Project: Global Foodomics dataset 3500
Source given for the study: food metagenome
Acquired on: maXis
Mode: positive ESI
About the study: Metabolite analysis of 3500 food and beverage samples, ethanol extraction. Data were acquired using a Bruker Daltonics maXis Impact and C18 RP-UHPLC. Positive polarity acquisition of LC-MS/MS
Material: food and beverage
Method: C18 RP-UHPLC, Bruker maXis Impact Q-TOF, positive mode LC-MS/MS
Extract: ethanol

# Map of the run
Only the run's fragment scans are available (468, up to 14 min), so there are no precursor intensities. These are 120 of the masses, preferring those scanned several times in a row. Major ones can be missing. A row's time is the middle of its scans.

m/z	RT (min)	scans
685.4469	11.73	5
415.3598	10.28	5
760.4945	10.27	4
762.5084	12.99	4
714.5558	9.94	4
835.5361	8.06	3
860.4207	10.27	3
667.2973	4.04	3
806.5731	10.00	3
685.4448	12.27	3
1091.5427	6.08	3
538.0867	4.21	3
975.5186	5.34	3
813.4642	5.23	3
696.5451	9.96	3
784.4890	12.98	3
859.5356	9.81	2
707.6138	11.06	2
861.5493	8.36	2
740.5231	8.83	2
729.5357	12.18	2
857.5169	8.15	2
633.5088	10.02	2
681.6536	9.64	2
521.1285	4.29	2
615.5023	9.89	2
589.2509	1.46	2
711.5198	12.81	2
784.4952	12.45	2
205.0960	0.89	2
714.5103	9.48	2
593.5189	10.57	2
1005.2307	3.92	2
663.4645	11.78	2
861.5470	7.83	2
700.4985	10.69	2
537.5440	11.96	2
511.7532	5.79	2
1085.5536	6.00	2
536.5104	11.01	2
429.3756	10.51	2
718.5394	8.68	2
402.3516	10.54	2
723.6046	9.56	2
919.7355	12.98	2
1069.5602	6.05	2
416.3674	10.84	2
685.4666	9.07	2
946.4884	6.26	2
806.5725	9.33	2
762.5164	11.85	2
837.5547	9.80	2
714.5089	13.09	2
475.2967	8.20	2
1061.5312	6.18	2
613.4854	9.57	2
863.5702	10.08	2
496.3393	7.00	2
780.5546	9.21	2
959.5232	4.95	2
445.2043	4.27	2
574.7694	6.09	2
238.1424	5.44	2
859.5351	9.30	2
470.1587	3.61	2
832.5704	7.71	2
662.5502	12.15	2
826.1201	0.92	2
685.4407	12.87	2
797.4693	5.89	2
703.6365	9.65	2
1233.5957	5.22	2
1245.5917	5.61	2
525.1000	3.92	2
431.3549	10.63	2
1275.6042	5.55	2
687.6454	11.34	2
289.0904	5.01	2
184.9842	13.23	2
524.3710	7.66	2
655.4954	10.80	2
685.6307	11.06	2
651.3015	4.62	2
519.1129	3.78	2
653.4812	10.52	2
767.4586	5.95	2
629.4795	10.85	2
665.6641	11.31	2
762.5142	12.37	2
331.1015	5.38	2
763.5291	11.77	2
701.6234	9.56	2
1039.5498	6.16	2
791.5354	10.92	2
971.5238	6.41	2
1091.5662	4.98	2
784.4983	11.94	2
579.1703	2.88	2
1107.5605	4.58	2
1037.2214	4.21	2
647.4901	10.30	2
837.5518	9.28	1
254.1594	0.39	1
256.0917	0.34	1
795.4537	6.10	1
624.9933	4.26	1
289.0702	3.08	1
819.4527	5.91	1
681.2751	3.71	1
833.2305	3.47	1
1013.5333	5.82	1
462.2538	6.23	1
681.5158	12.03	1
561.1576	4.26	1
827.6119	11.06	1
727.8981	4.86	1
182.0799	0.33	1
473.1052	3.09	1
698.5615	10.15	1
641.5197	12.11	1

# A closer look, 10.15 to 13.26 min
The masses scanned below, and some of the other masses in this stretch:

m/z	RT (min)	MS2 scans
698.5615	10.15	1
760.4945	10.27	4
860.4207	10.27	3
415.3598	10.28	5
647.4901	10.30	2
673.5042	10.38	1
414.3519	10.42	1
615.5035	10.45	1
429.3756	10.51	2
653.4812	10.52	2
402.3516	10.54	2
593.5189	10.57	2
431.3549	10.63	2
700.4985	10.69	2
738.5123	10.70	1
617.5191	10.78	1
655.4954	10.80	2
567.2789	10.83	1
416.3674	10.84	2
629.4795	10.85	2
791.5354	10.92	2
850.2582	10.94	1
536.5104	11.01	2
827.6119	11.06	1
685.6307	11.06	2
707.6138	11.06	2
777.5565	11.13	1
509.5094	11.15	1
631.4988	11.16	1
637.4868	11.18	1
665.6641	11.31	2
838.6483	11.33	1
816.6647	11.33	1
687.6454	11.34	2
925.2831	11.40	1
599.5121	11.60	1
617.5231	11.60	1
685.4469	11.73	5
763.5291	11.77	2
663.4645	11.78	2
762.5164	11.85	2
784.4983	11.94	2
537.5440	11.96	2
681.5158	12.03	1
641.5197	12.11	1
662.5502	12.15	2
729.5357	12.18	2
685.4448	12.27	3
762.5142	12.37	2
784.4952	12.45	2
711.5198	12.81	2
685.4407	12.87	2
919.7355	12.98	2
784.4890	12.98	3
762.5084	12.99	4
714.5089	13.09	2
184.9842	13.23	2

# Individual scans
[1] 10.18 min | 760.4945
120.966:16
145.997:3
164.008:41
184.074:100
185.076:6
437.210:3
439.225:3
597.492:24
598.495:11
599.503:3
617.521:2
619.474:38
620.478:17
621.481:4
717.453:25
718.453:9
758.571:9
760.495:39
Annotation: Ion formula probably C41H72NNaO8P+. Another ion of the same compound would help confirm this. Confidence 0.87.
Assigned peaks:
120.966 C2H2O4P+

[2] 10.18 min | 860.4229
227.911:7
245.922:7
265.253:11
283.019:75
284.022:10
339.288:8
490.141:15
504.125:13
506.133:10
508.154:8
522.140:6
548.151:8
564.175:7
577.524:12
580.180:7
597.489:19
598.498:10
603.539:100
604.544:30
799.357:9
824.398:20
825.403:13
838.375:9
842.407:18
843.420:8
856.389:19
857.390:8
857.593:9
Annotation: Mass differences fit H2O to 842.407, 2 H2O to 824.398.

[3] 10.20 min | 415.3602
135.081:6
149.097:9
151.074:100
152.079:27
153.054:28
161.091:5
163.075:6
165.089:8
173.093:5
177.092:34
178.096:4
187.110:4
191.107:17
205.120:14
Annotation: Ion formula probably C28H47O2+. Confidence 0.87.
Candidates for C28H46O2 [M+H]+, with the chance of each:
CC(C)=CCCC(C)CCCC(C)CCCC1(C)CCc2cc(O)c(C)c(C)c2O1, p=0.28
CC(C)=CCCC(C)CCCC(C)CCCC1(C)CCc2c(C)c(O)cc(C)c2O1, p=0.13
none of these, p=0.59
Assigned peaks:
205.120 C13H17O2+
191.107 C12H15O2+
187.110 C13H15O+
165.089 C10H13O2+
163.075 C10H11O2+
151.074 C9H11O2+
149.097 C10H13O+
135.081 C9H11O+

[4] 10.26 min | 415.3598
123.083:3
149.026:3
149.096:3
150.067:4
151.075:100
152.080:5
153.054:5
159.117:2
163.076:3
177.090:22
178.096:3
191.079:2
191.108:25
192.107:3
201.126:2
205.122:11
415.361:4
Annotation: Ion formula probably C28H47O2+. Confidence 0.87. Class: Prenol lipids.
Candidates for C28H46O2 [M+H]+, with the chance of each:
CC(C)=CCCC(C)CCCC(C)CCCC1(C)CCc2cc(O)c(C)c(C)c2O1, p=0.28
CC(C)=CCCC(C)CCCC(C)CCCC1(C)CCc2c(C)c(O)cc(C)c2O1, p=0.13
none of these, p=0.59
Assigned peaks:
205.122 C13H17O2+
177.090 C11H13O2+
151.075 C9H11O2+

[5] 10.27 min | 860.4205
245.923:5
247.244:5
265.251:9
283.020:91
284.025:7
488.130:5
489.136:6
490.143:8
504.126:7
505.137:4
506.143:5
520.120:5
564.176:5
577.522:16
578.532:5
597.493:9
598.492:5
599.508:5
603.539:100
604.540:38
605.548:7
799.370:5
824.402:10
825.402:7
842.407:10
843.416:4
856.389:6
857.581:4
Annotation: Mass differences fit H2O to 842.407, 2 H2O to 824.402.

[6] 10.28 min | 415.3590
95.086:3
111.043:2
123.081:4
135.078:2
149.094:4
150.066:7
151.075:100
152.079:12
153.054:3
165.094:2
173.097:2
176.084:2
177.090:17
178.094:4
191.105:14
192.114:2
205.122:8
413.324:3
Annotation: Ion formula probably C28H47O2+. Confidence 0.87. Class: Prenol lipids.
Candidates for C28H46O2 [M+H]+, with the chance of each:
CC(C)=CCCC(C)CCCC(C)CCCC1(C)CCc2cc(O)c(C)c(C)c2O1, p=0.28
CC(C)=CCCC(C)CCCC(C)CCCC1(C)CCc2c(C)c(O)cc(C)c2O1, p=0.13
none of these, p=0.59
Assigned peaks:
205.122 C13H17O2+
191.105 C12H15O2+
177.090 C11H13O2+
151.075 C9H11O2+
123.081 C8H11O+

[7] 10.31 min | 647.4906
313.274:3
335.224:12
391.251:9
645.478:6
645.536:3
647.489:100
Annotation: Ion formula probably C37H68NaO7+. This scan alone may not settle the call.

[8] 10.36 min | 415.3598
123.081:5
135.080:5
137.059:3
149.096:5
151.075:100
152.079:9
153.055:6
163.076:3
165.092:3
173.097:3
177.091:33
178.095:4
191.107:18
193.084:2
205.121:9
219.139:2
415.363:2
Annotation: Ion formula probably C28H47O2+. Confidence 0.87.
Candidates for C28H46O2 [M+H]+, with the chance of each:
CC(C)=CCCC(C)CCCC(C)CCCC1(C)CCc2cc(O)c(C)c(C)c2O1, p=0.28
CC(C)=CCCC(C)CCCC(C)CCCC1(C)CCc2c(C)c(O)cc(C)c2O1, p=0.13
none of these, p=0.59
Assigned peaks:
205.121 C13H17O2+
191.107 C12H15O2+
177.091 C11H13O2+
151.075 C9H11O2+
149.096 C10H13O+
135.080 C9H11O+
123.081 C8H11O+

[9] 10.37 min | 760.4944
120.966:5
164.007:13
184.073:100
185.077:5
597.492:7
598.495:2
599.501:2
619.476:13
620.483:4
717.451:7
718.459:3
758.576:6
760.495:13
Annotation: Ion formula probably C41H72NNaO8P+. Another ion of the same compound would help confirm this. Confidence 0.78.
Assigned peaks:
164.007 C2H8NNaO4P+
120.966 C2H2O4P+

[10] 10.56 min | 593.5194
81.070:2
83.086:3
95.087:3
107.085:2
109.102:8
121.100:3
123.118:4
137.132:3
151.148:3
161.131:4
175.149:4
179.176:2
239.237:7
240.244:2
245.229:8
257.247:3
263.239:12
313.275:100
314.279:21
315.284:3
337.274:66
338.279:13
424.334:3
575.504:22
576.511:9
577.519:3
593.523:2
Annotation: Ion formula probably C37H69O5+.
Assigned peaks:
575.504 C37H67O4+ loss of H2O
337.274 C21H37O3+
313.275 C19H37O3+
239.237 C16H31O+
109.102 C8H13+

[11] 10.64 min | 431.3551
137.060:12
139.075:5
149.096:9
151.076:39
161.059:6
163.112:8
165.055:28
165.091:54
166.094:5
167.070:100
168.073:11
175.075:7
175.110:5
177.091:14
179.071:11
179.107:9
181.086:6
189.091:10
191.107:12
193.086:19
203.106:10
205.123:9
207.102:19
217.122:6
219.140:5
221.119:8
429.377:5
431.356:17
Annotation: Ion formula probably C28H47O3+. This scan alone may not settle the call. Confidence 0.63.
Candidates for C28H46O3 [M+H]+, with the chance of each:
CC1=C(C)C2=C(CCC(C)(CCCC(C)CCCC(C)CCCC(C)C)O2)C(=O)C1=O, p=0.06
CC(=CCC1=C(O)C(C)=C(C)C(=O)C1=O)CCCC(C)CCCC(C)CCCC(C)C, p=0.03
Cc1c(O)cc2c(c1C)OC(C)(CCCC(C)CCCC(C)CCCC(C)C)CC2=O, p=0.03
none of these, p=0.88
Assigned peaks:
217.122 C14H17O2+
207.102 C12H15O3+
205.123 C13H17O2+
203.106 C13H15O2+
193.086 C11H13O3+
191.107 C12H15O2+
189.091 C12H13O2+
181.086 C10H13O3+
179.107 C11H15O2+
179.071 C10H11O3+
177.091 C11H13O2+
175.110 C12H15O+
175.075 C11H11O2+
167.070 C9H11O3+
165.091 C10H13O2+
165.055 C9H9O3+
163.112 C11H15O+
161.059 C10H9O2+
151.076 C9H11O2+
149.096 C10H13O+
139.075 C8H11O2+
137.060 C8H9O2+

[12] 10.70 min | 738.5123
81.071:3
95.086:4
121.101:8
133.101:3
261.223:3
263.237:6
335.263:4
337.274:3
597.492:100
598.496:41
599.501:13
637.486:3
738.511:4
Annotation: Ion formula probably C41H73NO8P+. This scan alone may not settle the call.

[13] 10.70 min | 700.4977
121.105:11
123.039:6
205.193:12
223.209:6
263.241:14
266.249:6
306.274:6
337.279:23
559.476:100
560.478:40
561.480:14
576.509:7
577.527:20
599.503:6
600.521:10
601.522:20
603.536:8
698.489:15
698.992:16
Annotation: Tentatively CCC=CCC=CCC=CCCCCCCCC(=O)OC(COC(=O)CCCCCCCCCCCCCCC)COP(=O)(O)OCC or a related isomer (C39H71O8P, [M+H]+). What was isolated is the M+1 isotope of that ion. Confidence 0.66.

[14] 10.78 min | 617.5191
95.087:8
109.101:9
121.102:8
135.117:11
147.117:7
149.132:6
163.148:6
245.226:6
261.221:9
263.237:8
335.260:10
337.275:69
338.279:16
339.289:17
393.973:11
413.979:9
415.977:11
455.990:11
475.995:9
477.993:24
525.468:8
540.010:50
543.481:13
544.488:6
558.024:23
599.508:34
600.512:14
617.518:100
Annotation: Mass differences fit H2O to 599.508. Small ions: 163.148 C12H19+, 135.117 C10H15+, 95.087 C7H11+.

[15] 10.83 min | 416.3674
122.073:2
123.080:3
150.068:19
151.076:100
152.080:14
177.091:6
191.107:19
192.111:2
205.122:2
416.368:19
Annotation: Ranked ion formulas (unconfirmed): C24H50NO4+ 0.13.

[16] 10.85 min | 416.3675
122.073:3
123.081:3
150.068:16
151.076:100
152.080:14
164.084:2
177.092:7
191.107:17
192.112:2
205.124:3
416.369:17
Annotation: Ranked ion formulas (unconfirmed): C24H50NO4+ 0.12.

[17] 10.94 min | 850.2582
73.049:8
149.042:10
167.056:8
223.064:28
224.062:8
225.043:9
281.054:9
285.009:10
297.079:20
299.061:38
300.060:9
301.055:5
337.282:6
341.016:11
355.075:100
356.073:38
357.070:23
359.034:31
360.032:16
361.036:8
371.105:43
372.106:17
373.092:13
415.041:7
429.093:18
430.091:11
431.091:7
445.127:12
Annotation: Likely siloxane background ion. Confidence 0.95.

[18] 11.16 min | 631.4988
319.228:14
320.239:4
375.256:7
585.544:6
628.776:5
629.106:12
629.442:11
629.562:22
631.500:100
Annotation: Ion formula probably C36H68N2NaO5+. Another ion of the same compound would help confirm this.

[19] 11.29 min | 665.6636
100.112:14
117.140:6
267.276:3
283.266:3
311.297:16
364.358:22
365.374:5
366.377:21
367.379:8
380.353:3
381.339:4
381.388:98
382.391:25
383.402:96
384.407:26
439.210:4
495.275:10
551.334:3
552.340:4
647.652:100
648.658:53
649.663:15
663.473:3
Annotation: Mass differences fit H2O to 647.652. Small ions: 117.140 C6H17N2+, 100.112 C6H14N+.

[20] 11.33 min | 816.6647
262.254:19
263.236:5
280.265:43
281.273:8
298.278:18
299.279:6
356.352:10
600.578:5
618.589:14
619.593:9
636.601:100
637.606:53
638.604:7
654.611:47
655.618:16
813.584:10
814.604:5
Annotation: Mass differences fit C6H10O5 to 654.611, C6H12O6 to 636.601.

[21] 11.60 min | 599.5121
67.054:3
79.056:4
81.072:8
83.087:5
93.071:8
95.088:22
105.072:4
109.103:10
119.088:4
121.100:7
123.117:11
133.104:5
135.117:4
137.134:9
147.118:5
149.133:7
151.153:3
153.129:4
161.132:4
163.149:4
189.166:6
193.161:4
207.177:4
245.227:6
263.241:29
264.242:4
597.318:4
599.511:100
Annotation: Small ions: 149.133 C11H17+, 135.117 C10H15+, 123.117 C9H15+, 93.071 C7H9+, 83.087 C6H11+, 67.054 C5H7+.

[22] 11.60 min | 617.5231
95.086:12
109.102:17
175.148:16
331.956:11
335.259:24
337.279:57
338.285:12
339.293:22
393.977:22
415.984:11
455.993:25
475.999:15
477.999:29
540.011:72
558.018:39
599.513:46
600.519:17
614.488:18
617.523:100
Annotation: Mass differences fit H2O to 599.513. Small ions: 109.102 C8H13+, 95.086 C7H11+.

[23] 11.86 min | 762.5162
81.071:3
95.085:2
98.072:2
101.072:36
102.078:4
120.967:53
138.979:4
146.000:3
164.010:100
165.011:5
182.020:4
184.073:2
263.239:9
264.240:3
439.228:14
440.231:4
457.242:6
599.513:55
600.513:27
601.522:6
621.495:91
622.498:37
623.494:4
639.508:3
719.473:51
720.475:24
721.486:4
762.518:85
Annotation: Mass differences fit C2H8NO4P to 621.495. Small ions: 101.072 C4H9N2O+.

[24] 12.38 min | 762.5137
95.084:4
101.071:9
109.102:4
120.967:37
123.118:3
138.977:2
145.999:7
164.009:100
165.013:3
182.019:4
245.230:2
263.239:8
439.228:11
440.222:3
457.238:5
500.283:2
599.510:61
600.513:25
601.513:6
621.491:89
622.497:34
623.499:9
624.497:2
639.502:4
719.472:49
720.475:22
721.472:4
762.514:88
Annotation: Mass differences fit C2H8NO4P to 621.491. Small ions: 101.071 C4H9N2O+.

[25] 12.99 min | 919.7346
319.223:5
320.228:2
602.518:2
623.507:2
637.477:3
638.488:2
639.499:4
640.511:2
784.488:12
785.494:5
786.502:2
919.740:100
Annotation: Ion formula probably C57H100NaO7+. This scan alone may not settle the call.

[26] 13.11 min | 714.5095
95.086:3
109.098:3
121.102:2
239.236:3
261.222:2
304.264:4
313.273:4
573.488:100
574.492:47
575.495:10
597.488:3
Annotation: Probably PE 34:3, C39H72NO8P, as [M+H]+. This scan alone may not settle the call. Confidence 0.74.
Assigned peaks:
573.488 C37H65O4+
313.273 C19H37O3+
304.264 C20H34NO+

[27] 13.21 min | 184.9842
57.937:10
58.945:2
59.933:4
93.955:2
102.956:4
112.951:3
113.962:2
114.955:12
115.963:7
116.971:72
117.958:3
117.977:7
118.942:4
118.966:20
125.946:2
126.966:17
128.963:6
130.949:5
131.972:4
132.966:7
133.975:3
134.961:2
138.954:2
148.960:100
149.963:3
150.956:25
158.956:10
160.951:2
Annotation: Likely inorganic or metal-containing ion. Confidence 0.80.

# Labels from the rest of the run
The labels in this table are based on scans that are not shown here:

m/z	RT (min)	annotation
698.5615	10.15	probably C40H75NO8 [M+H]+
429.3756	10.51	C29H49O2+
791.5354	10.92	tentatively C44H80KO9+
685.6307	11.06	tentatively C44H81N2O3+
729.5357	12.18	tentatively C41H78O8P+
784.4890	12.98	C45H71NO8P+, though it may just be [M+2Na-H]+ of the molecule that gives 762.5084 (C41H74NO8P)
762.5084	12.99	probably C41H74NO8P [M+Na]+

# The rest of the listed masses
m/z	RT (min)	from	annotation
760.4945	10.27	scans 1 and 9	tentatively C41H72NNaO8P+
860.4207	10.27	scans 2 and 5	unassigned
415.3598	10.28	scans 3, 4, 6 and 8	tentatively C28H47O2+
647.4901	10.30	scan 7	tentatively C37H68NaO7+
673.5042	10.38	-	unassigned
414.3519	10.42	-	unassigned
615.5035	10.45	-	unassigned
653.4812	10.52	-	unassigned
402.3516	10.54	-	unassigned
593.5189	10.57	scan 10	tentatively C37H69O5+
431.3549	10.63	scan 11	tentatively C28H47O3+
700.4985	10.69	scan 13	perhaps an isotope peak of C39H72O8P+
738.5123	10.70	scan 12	tentatively C41H73NO8P+
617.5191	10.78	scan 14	unassigned
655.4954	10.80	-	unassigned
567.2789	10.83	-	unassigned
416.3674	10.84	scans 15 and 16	unassigned
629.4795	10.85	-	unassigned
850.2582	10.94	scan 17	probably a siloxane background ion
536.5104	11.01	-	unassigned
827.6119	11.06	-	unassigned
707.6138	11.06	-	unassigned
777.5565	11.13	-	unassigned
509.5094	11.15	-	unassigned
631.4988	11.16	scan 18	tentatively C36H68N2NaO5+
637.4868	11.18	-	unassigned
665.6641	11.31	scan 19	unassigned
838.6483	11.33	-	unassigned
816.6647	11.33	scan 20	unassigned
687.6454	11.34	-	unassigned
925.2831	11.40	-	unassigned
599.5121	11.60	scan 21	unassigned
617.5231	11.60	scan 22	unassigned
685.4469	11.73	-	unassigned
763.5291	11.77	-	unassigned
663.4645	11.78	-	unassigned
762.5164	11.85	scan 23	unassigned
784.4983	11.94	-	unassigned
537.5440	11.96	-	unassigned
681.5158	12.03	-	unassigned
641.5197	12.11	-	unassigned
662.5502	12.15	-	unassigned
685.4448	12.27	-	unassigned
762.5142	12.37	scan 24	unassigned
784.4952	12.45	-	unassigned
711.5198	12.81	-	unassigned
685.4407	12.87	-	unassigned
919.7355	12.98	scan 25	tentatively C57H100NaO7+
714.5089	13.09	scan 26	likely PE 34:3, C39H72NO8P [M+H]+
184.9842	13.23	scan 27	probably an inorganic or metal-containing ion